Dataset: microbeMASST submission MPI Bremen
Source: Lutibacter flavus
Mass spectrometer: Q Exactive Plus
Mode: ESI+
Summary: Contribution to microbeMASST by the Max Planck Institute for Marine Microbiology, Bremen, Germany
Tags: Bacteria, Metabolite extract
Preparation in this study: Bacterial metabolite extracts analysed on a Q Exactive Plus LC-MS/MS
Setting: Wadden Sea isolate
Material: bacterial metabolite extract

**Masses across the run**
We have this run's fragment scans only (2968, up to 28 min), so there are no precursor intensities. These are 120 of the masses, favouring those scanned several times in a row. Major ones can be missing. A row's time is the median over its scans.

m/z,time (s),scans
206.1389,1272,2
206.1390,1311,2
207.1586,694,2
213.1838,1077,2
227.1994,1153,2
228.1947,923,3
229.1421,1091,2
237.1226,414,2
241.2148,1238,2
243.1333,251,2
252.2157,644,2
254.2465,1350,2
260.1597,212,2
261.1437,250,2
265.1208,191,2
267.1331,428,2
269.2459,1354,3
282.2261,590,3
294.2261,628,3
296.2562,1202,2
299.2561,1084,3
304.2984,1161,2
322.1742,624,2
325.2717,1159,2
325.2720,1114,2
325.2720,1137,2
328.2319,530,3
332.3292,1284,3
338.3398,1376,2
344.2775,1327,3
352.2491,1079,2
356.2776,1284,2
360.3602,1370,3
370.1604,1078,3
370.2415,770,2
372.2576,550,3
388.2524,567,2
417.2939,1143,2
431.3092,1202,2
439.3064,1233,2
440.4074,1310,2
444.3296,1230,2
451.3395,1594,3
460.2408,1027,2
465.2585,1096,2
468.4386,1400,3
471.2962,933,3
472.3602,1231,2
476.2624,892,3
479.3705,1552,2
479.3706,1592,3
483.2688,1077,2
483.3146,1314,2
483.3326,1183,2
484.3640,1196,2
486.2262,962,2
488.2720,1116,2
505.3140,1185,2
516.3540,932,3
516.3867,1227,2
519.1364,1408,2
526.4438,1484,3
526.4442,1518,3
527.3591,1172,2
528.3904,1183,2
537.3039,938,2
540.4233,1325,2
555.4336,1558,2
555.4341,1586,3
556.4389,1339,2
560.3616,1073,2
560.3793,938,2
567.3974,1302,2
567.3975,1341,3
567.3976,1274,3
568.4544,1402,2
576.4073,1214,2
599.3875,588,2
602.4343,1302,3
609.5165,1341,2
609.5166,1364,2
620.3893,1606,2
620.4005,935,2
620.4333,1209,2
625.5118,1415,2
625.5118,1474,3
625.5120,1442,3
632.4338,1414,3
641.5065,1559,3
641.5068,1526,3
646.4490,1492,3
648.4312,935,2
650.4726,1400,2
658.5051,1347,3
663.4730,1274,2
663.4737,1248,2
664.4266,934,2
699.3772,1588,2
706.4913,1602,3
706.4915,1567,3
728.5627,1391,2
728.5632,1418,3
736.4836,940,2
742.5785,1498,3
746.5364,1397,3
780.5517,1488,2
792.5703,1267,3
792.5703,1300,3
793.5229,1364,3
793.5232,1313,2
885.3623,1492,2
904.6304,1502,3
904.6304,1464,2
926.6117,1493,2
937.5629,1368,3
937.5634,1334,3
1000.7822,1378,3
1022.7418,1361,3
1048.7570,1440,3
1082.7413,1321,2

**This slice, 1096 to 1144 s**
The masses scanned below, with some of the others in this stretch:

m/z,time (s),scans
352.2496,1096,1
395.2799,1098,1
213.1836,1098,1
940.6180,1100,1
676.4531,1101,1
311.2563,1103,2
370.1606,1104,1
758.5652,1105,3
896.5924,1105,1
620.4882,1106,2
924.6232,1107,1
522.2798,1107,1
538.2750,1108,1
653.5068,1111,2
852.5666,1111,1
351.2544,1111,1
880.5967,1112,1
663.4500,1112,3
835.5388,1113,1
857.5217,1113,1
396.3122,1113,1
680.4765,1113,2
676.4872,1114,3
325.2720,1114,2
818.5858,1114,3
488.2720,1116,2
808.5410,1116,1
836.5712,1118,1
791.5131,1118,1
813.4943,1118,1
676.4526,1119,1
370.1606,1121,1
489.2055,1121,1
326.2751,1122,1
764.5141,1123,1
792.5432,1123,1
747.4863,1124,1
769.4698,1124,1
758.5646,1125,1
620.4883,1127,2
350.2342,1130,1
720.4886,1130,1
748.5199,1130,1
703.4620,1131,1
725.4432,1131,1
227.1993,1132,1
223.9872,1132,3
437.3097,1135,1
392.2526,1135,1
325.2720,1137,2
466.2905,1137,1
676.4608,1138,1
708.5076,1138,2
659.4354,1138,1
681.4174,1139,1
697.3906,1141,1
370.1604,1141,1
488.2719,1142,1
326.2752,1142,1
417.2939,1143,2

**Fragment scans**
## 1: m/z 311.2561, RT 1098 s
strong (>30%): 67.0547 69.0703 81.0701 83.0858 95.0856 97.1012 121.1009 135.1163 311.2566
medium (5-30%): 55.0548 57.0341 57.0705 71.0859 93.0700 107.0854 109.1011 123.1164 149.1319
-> Ion formula C19H35O3+; adduct and structure open. Confidence 1.00. Likely class: Glycerolipids.
Fragment ions:
- 311.2566 C19H35O3+ (precursor)
- 149.1319 C11H17+
- 135.1163 C10H15+
- 123.1164 C9H15+
- 121.1009 C9H13+
- 109.1011 C8H13+
- 107.0854 C8H11+
- 97.1012 C7H13+
- 95.0856 C7H11+
- 93.0700 C7H9+
- 83.0858 C6H11+
- 81.0701 C6H9+
- 71.0859 C5H11+
- 69.0703 C5H9+
- 67.0547 C5H7+
- 57.0705 C4H9+
- 57.0341 C3H5O+
- 55.0548 C4H7+

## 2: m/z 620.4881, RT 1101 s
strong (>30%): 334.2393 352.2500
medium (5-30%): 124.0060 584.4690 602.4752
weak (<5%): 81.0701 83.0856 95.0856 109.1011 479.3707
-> [M+H]+ of C34H69NO6S; a weak lead is Sulfobacin A, CC(C)CCCCCCCCCCCC(O)CC(=O)NC(CS(=O)(=O)O)C(O)CCCCCCCCCCCC(C)C or something close to it. Confidence 0.55. Likely class: Fatty Acyls.
Fragment ions:
- 584.4690 C34H66NO4S+
- 352.2500 C17H38NO4S+
- 334.2393 C17H36NO3S+
- 124.0060 C2H6NO3S+
- 109.1011 C8H13+
- 81.0701 C6H9+

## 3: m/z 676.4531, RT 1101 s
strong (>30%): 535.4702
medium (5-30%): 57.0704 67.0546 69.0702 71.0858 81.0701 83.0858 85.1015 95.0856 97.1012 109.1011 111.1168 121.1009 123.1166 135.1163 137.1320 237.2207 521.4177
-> Fragments with one fitting formula: 137.1320 C10H17+, 135.1163 C10H15+, 123.1166 C9H15+, 121.1009 C9H13+, 111.1168 C8H15+, 109.1011 C8H13+, 97.1012 C7H13+, 95.0856 C7H11+, 85.1015 C6H13+, 83.0858 C6H11+, 81.0701 C6H9+, 71.0858 C5H11+, 69.0702 C5H9+, 67.0546 C5H7+. Tentative formulas, best first: C35H67NO9P+ 0.09. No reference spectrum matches.

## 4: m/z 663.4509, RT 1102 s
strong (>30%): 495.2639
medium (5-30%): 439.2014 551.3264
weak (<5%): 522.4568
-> [M+H]+, C42H63O4P, CC(C)(C)c1ccc(OP(=O)(Oc2ccc(C(C)(C)C)cc2C(C)(C)C)Oc2ccc(C(C)(C)C)cc2C(C)(C)C)c(C(C)(C)C)c1, Tris(2,4-di-tert-butylphenyl)phosphate [level 2]. Belongs to Organic phosphoric acids and derivatives.
Fragment ions:
- 551.3264 C34H48O4P+
- 495.2639 C30H40O4P+
- 439.2014 C26H32O4P+

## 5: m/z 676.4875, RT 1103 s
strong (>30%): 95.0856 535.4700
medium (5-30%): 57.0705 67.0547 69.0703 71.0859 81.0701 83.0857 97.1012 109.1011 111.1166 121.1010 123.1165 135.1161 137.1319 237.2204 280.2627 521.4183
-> [M+H]+ of PE 31:1, C36H70NO8P (rule-based lipid annotation).
Fragment ions:
- 535.4700 C34H63O4+
- 521.4183 C32H57O5+
- 280.2627 C18H34NO+
- 237.2204 C16H29O+
- 137.1319 C10H17+
- 135.1161 C10H15+
- 123.1165 C9H15+
- 121.1010 C9H13+
- 111.1166 C8H15+
- 109.1011 C8H13+
- 97.1012 C7H13+
- 95.0856 C7H11+
- 83.0857 C6H11+
- 81.0701 C6H9+
- 71.0859 C5H11+
- 69.0703 C5H9+
- 67.0547 C5H7+
- 57.0705 C4H9+

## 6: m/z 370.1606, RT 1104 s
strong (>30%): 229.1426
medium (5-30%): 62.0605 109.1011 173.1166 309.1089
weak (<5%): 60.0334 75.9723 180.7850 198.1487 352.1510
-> Ion formula C14H29NO8P+; adduct and structure open. Confidence 0.99. Likely class: Glycerophospholipids.
Fragment ions:
- 352.1510 C14H27NO7P+
- 309.1089 C12H22O7P+
- 229.1426 C12H21O4+
- 198.1487 C11H20NO2+
- 173.1166 C9H17O3+
- 109.1011 C8H13+
- 62.0605 C2H8NO+

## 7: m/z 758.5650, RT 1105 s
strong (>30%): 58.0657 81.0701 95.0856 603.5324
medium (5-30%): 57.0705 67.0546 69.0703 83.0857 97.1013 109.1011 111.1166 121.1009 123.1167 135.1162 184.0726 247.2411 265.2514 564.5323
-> Likely formula C42H80NO8P ([M+H]+, ion C42H81NO8P+). Confidence 0.98. Likely class: Glycerophospholipids.
Fragment ions:
- 603.5324 C39H71O4+
- 564.5323 C36H70NO3+
- 265.2514 C18H33O+
- 247.2411 C18H31+
- 184.0726 C5H15NO4P+
- 135.1162 C10H15+
- 123.1167 C9H15+
- 121.1009 C9H13+
- 111.1166 C8H15+
- 109.1011 C8H13+
- 97.1013 C7H13+
- 95.0856 C7H11+
- 83.0857 C6H11+
- 81.0701 C6H9+
- 69.0703 C5H9+
- 67.0546 C5H7+
- 58.0657 C3H8N+
- 57.0705 C4H9+

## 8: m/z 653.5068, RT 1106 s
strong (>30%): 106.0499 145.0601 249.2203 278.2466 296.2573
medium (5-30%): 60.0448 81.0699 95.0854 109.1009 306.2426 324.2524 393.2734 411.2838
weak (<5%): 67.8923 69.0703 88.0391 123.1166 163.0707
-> Likely formula C37H68N2O7 ([M+H]+, ion C37H69N2O7+). Confidence 1.00. Likely class: Carboxylic acids and derivatives.
Fragment ions:
- 411.2838 C22H39N2O5+
- 393.2734 C22H37N2O4+
- 324.2524 C19H34NO3+
- 306.2426 C19H32NO2+
- 296.2573 C18H34NO2+
- 278.2466 C18H32NO+
- 249.2203 C17H29O+
- 163.0707 C5H11N2O4+
- 145.0601 C5H9N2O3+
- 123.1166 C9H15+
- 109.1009 C8H13+
- 106.0499 C3H8NO3+
- 95.0854 C7H11+
- 88.0391 C3H6NO2+
- 81.0699 C6H9+
- 69.0703 C5H9+
- 60.0448 C2H6NO+

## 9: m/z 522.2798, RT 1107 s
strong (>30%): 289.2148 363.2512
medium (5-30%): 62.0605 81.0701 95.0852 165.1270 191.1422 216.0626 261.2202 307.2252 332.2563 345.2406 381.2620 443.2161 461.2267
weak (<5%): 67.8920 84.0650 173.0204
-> Likely formula C24H44NO9P ([M+H]+, ion C24H45NO9P+). Confidence 0.91.
Fragment ions:
- 381.2620 C22H37O5+
- 363.2512 C22H35O4+
- 345.2406 C22H33O3+
- 307.2252 C19H31O3+
- 289.2148 C19H29O2+
- 261.2202 C18H29O+
- 216.0626 C5H15NO6P+
- 191.1422 C13H19O+
- 173.0204 C3H10O6P+
- 165.1270 C11H17O+
- 95.0852 C7H11+
- 81.0701 C6H9+
- 62.0605 C2H8NO+

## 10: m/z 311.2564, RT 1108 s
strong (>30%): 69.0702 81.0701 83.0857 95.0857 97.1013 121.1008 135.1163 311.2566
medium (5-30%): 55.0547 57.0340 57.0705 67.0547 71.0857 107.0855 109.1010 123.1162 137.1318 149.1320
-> A weak lead: MG 16:1, C19H36O4, [M+H-H2O]+. Confidence 0.53.
Fragment ions:
- 311.2566 C19H35O3+ (precursor)
- 149.1320 C11H17+
- 137.1318 C10H17+
- 135.1163 C10H15+
- 123.1162 C9H15+
- 121.1008 C9H13+
- 109.1010 C8H13+
- 107.0855 C8H11+
- 97.1013 C7H13+
- 95.0857 C7H11+
- 83.0857 C6H11+
- 81.0701 C6H9+
- 71.0857 C5H11+
- 69.0702 C5H9+
- 67.0547 C5H7+
- 57.0705 C4H9+
- 57.0340 C3H5O+
- 55.0547 C4H7+

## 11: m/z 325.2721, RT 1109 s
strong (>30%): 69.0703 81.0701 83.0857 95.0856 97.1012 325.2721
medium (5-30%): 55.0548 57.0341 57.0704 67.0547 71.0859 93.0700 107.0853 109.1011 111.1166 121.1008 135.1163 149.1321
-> Ion formula C20H37O3+; adduct and structure open. Confidence 1.00. Likely class: Glycerolipids.
Fragment ions:
- 325.2721 C20H37O3+ (precursor)
- 149.1321 C11H17+
- 135.1163 C10H15+
- 121.1008 C9H13+
- 111.1166 C8H15+
- 109.1011 C8H13+
- 107.0853 C8H11+
- 97.1012 C7H13+
- 95.0856 C7H11+
- 93.0700 C7H9+
- 83.0857 C6H11+
- 81.0701 C6H9+
- 71.0859 C5H11+
- 69.0703 C5H9+
- 67.0547 C5H7+
- 57.0704 C4H9+
- 57.0341 C3H5O+
- 55.0548 C4H7+

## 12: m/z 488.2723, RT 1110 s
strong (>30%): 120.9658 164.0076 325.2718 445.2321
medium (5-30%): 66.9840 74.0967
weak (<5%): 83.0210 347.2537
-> Likely formula C22H44NO7P ([M+Na]+, ion C22H44NNaO7P+). Confidence 0.95. Likely class: Glycerophospholipids.
Fragment ions:
- 445.2321 C20H39NaO7P+
- 347.2537 C20H36NaO3+
- 325.2718 C18H38NaO3+
- 164.0076 C2H8NNaO4P+
- 74.0967 C4H12N+

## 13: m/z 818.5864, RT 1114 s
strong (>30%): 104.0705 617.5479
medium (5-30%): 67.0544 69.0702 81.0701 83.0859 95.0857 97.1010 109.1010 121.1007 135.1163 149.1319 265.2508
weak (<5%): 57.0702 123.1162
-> Fragments with one fitting formula: 149.1319 C11H17+, 135.1163 C10H15+, 121.1007 C9H13+, 109.1010 C8H13+, 104.0705 C4H10NO2+, 97.1010 C7H13+, 95.0857 C7H11+, 83.0859 C6H11+, 81.0701 C6H9+, 69.0702 C5H9+, 67.0544 C5H7+. Formula: undetermined. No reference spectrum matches.

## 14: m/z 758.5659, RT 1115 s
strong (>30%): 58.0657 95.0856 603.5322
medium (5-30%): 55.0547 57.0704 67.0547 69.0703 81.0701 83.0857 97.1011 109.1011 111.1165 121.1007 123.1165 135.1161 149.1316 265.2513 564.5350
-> Likely formula C42H80NO8P ([M+H]+, ion C42H81NO8P+). Confidence 0.98. Likely class: Glycerophospholipids.
Fragment ions:
- 603.5322 C39H71O4+
- 564.5350 C36H70NO3+
- 265.2513 C18H33O+
- 149.1316 C11H17+
- 135.1161 C10H15+
- 123.1165 C9H15+
- 121.1007 C9H13+
- 111.1165 C8H15+
- 109.1011 C8H13+
- 97.1011 C7H13+
- 95.0856 C7H11+
- 83.0857 C6H11+
- 81.0701 C6H9+
- 69.0703 C5H9+
- 67.0547 C5H7+
- 58.0657 C3H8N+
- 57.0704 C4H9+
- 55.0547 C4H7+

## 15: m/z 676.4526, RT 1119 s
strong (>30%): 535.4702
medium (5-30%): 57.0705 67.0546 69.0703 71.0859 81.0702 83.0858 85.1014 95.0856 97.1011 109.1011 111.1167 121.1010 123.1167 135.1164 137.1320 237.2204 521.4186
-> Fragments with one fitting formula: 137.1320 C10H17+, 135.1164 C10H15+, 123.1167 C9H15+, 121.1010 C9H13+, 111.1167 C8H15+, 109.1011 C8H13+, 97.1011 C7H13+, 95.0856 C7H11+, 85.1014 C6H13+, 83.0858 C6H11+, 81.0702 C6H9+, 71.0859 C5H11+, 69.0703 C5H9+, 67.0546 C5H7+. Tentative formulas, best first: C35H67NO9P+ 0.21. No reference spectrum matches.

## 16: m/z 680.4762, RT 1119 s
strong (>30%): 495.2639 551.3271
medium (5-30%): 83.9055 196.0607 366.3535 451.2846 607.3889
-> [M+NH4]+ of C42H63O4P; best candidate, uncertain: Tris(2,4-di-tert-butylphenyl)phosphate, CC(C)(C)c1ccc(OP(=O)(Oc2ccc(C(C)(C)C)cc2C(C)(C)C)Oc2ccc(C(C)(C)C)cc2C(C)(C)C)c(C(C)(C)C)c1. Confidence 0.62. Likely class: Organic phosphoric acids and derivatives.
Fragment ions:
- 607.3889 C38H56O4P+
- 551.3271 C34H48O4P+
- 495.2639 C30H40O4P+
Ranked candidates for C42H63O4P [M+NH4]+:
- Tris(2,4-di-tert-butylphenyl)phosphate, CC(C)(C)c1ccc(OP(=O)(Oc2ccc(C(C)(C)C)cc2C(C)(C)C)Oc2ccc(C(C)(C)C)cc2C(C)(C)C)c(C(C)(C)C)c1: 62%
- not listed: 38%

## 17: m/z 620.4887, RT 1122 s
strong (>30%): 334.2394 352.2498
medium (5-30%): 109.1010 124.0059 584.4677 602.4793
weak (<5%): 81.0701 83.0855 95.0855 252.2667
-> [M+H]+ of C34H69NO6S; a weak lead is Sulfobacin A, CC(C)CCCCCCCCCCCC(O)CC(=O)NC(CS(=O)(=O)O)C(O)CCCCCCCCCCCC(C)C or something close to it. Confidence 0.55. Likely class: Fatty Acyls.
Fragment ions:
- 602.4793 C34H68NO5S+
- 584.4677 C34H66NO4S+
- 352.2498 C17H38NO4S+
- 334.2394 C17H36NO3S+
- 124.0059 C2H6NO3S+
- 109.1010 C8H13+
- 95.0855 C7H11+
- 81.0701 C6H9+

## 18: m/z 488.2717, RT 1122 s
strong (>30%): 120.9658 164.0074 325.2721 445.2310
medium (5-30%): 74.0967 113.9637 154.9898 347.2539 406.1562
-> Likely formula C22H44NO7P ([M+Na]+, ion C22H44NNaO7P+). Confidence 0.95. Likely class: Glycerophospholipids.
Fragment ions:
- 445.2310 C20H39NaO7P+
- 347.2539 C20H36NaO3+
- 164.0074 C2H8NNaO4P+
- 154.9898 C6H4O3P+
- 74.0967 C4H12N+

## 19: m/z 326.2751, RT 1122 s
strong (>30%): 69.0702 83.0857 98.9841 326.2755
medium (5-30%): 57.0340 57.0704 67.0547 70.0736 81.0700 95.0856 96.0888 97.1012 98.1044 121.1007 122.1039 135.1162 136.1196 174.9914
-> Fragments with one fitting formula: 121.1007 C9H13+, 97.1012 C7H13+, 95.0856 C7H11+, 83.0857 C6H11+, 81.0700 C6H9+, 69.0702 C5H9+, 67.0547 C5H7+, 57.0704 C4H9+, 57.0340 C3H5O+. Formula: undetermined. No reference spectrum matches.

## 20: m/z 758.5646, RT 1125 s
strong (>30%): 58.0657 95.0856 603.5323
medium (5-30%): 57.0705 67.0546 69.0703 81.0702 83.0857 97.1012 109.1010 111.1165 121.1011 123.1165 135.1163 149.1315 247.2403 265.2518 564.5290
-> Likely formula C42H80NO8P ([M+H]+, ion C42H81NO8P+). Confidence 0.98. Likely class: Glycerophospholipids.
Fragment ions:
- 603.5323 C39H71O4+
- 265.2518 C18H33O+
- 149.1315 C11H17+
- 135.1163 C10H15+
- 123.1165 C9H15+
- 121.1011 C9H13+
- 111.1165 C8H15+
- 109.1010 C8H13+
- 97.1012 C7H13+
- 95.0856 C7H11+
- 83.0857 C6H11+
- 81.0702 C6H9+
- 69.0703 C5H9+
- 67.0546 C5H7+
- 58.0657 C3H8N+
- 57.0705 C4H9+

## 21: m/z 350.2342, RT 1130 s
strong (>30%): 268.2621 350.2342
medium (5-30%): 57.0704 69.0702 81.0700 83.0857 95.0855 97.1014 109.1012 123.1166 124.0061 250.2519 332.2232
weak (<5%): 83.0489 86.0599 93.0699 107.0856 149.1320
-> Likely formula C17H35NO4S ([M+H]+, ion C17H36NO4S+). Confidence 0.83.
Fragment ions:
- 350.2342 C17H36NO4S+ (precursor)
- 268.2621 C17H34NO+
- 250.2519 C17H32N+
- 124.0061 C2H6NO3S+
- 123.1166 C9H15+
- 109.1012 C8H13+
- 107.0856 C8H11+
- 97.1014 C7H13+
- 95.0855 C7H11+
- 83.0857 C6H11+
- 81.0700 C6H9+
- 69.0702 C5H9+
- 57.0704 C4H9+

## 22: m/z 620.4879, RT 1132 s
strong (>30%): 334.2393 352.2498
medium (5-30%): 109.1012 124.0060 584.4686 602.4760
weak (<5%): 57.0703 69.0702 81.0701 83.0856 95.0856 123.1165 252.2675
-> [M+H]+ of C34H69NO6S; a weak lead is Sulfobacin A, CC(C)CCCCCCCCCCCC(O)CC(=O)NC(CS(=O)(=O)O)C(O)CCCCCCCCCCCC(C)C or something close to it. Confidence 0.55. Likely class: Fatty Acyls.
Fragment ions:
- 584.4686 C34H66NO4S+
- 352.2498 C17H38NO4S+
- 334.2393 C17H36NO3S+
- 252.2675 C17H34N+
- 124.0060 C2H6NO3S+
- 109.1012 C8H13+

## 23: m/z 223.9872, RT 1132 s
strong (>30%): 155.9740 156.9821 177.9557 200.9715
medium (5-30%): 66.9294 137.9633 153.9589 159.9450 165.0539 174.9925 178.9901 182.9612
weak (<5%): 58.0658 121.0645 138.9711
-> Likely inorganic or metal-containing ion. Confidence 0.80.

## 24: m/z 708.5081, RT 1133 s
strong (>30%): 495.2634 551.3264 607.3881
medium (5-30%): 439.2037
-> Tentative formulas, best first: C44H71NO4P+ 0.13. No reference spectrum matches.

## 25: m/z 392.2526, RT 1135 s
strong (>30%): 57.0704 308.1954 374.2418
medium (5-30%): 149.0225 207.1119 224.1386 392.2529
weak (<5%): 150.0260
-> Ion formula probably C21H34N3O4+. Confidence 0.75.
Fragment ions:
- 392.2529 C21H34N3O4+ (precursor)
- 374.2418 C21H32N3O3+
- 308.1954 C16H26N3O3+
- 224.1386 C11H18N3O2+
- 207.1119 C11H15N2O2+
- 149.0225 C8H5O3+
- 57.0704 C4H9+

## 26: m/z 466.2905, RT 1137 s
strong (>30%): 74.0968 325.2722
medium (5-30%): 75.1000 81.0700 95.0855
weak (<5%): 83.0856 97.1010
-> Level 3: LPE 17:1 | C22H44NO7P | [M+H]+.
Fragment ions:
- 325.2722 C20H37O3+
- 95.0855 C7H11+
- 81.0700 C6H9+
- 74.0968 C4H12N+

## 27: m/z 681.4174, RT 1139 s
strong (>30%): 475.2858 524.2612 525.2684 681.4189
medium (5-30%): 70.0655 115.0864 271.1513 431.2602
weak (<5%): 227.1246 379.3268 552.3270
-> Fragments with one fitting formula: 115.0864 C5H11N2O+, 70.0655 C4H8N+. Formula: undetermined. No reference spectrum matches.

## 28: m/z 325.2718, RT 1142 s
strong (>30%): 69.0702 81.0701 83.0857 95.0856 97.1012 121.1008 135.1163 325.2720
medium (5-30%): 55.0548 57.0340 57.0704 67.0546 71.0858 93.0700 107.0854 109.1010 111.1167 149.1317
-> Ion formula C20H37O3+; adduct and structure open. Confidence 1.00. Likely class: Glycerolipids.
Fragment ions:
- 325.2720 C20H37O3+ (precursor)
- 149.1317 C11H17+
- 135.1163 C10H15+
- 121.1008 C9H13+
- 111.1167 C8H15+
- 109.1010 C8H13+
- 107.0854 C8H11+
- 97.1012 C7H13+
- 95.0856 C7H11+
- 93.0700 C7H9+
- 83.0857 C6H11+
- 81.0701 C6H9+
- 71.0858 C5H11+
- 69.0702 C5H9+
- 67.0546 C5H7+
- 57.0704 C4H9+
- 57.0340 C3H5O+
- 55.0548 C4H7+

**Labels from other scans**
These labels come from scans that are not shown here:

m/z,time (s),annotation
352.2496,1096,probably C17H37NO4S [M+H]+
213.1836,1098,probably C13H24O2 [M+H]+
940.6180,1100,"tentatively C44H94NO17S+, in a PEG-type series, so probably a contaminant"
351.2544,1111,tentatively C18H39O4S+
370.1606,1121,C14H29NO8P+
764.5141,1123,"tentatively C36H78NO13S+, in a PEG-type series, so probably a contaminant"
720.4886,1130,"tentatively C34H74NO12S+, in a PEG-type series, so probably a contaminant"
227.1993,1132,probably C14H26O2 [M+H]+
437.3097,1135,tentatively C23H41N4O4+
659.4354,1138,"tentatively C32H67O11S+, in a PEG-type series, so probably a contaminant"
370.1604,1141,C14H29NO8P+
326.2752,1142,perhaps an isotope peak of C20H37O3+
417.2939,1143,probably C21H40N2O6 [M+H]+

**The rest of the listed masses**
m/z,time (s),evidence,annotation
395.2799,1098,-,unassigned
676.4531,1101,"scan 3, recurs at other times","unassigned (perhaps background, or a peak's tail)"
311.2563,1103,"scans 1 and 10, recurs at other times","tentatively MG 16:1, C19H36O4 [M+H-H2O]+ (perhaps background, or a peak's tail)"
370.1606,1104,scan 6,C14H29NO8P+
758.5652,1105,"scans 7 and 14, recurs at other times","probably C42H80NO8P [M+H]+ (perhaps background, or a peak's tail)"
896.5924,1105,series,"probably an ethoxylated polymer, one of a series 44.026 Da apart in neutral mass"
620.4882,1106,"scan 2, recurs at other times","tentatively Sulfobacin A or an isomer, C34H69NO6S [M+H]+ (perhaps background, or a peak's tail)"
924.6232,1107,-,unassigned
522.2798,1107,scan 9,probably C24H44NO9P [M+H]+
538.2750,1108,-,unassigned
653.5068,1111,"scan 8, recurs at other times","probably C37H68N2O7 [M+H]+ (perhaps background, or a peak's tail)"
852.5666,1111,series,"probably an ethoxylated polymer, one of a series 44.026 Da apart in neutral mass"
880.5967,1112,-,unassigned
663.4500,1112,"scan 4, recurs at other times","putatively Tris(2,4-di-tert-butylphenyl)phosphate, C42H63O4P [M+H]+, usually a lab contaminant (perhaps background, or a peak's tail)"
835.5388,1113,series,"probably an ethoxylated polymer, one of a series 44.026 Da apart in neutral mass"
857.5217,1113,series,"probably an ethoxylated polymer, one of a series 44.026 Da apart in neutral mass"
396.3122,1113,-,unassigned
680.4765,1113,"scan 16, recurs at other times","tentatively Tris(2,4-di-tert-butylphenyl)phosphate, C42H63O4P [M+NH4]+, usually a lab contaminant (perhaps background, or a peak's tail)"
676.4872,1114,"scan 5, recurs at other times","PE 31:1, C36H70NO8P [M+H]+ (perhaps background, or a peak's tail)"
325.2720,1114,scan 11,C20H37O3+
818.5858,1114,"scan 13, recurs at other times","unassigned (perhaps background, or a peak's tail)"
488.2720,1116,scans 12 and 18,probably C22H44NO7P [M+Na]+
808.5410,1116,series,"probably an ethoxylated polymer, one of a series 44.026 Da apart in neutral mass"
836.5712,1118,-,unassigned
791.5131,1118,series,"probably an ethoxylated polymer, one of a series 44.026 Da apart in neutral mass"
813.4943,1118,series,"probably an ethoxylated polymer, one of a series 44.026 Da apart in neutral mass"
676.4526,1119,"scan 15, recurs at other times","unassigned (perhaps background, or a peak's tail)"
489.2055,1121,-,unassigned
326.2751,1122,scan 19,unassigned
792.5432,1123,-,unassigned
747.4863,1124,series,"probably an ethoxylated polymer, one of a series 44.026 Da apart in neutral mass"
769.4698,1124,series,"probably an ethoxylated polymer, one of a series 44.026 Da apart in neutral mass"
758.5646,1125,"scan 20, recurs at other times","probably C42H80NO8P [M+H]+ (perhaps background, or a peak's tail)"
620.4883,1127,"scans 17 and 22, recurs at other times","tentatively Sulfobacin A or an isomer, C34H69NO6S [M+H]+ (perhaps background, or a peak's tail)"
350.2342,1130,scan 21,probably C17H35NO4S [M+H]+
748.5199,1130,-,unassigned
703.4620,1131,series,"probably an ethoxylated polymer, one of a series 44.026 Da apart in neutral mass"
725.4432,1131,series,"probably an ethoxylated polymer, one of a series 44.026 Da apart in neutral mass"
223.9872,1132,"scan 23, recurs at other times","probably an inorganic or metal-containing ion (perhaps background, or a peak's tail)"
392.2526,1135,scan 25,tentatively C21H34N3O4+
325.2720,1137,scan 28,C20H37O3+
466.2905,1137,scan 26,"LPE 17:1, C22H44NO7P [M+H]+"
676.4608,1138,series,"probably an ethoxylated polymer, one of a series 44.026 Da apart in neutral mass"
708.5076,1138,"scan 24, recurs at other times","unassigned (perhaps background, or a peak's tail)"
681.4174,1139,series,"probably an ethoxylated polymer, one of a series 44.026 Da apart in neutral mass"
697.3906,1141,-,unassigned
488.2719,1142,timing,probably [M+Na]+ of the molecule that gives 466.2905 (LPE 17:1)

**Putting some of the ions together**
- At 1137 s, 2 masses probably come from one molecule, LPE 17:1 (C22H44NO7P): 466.2905 [M+H]+ and 488.2719 [M+Na]+.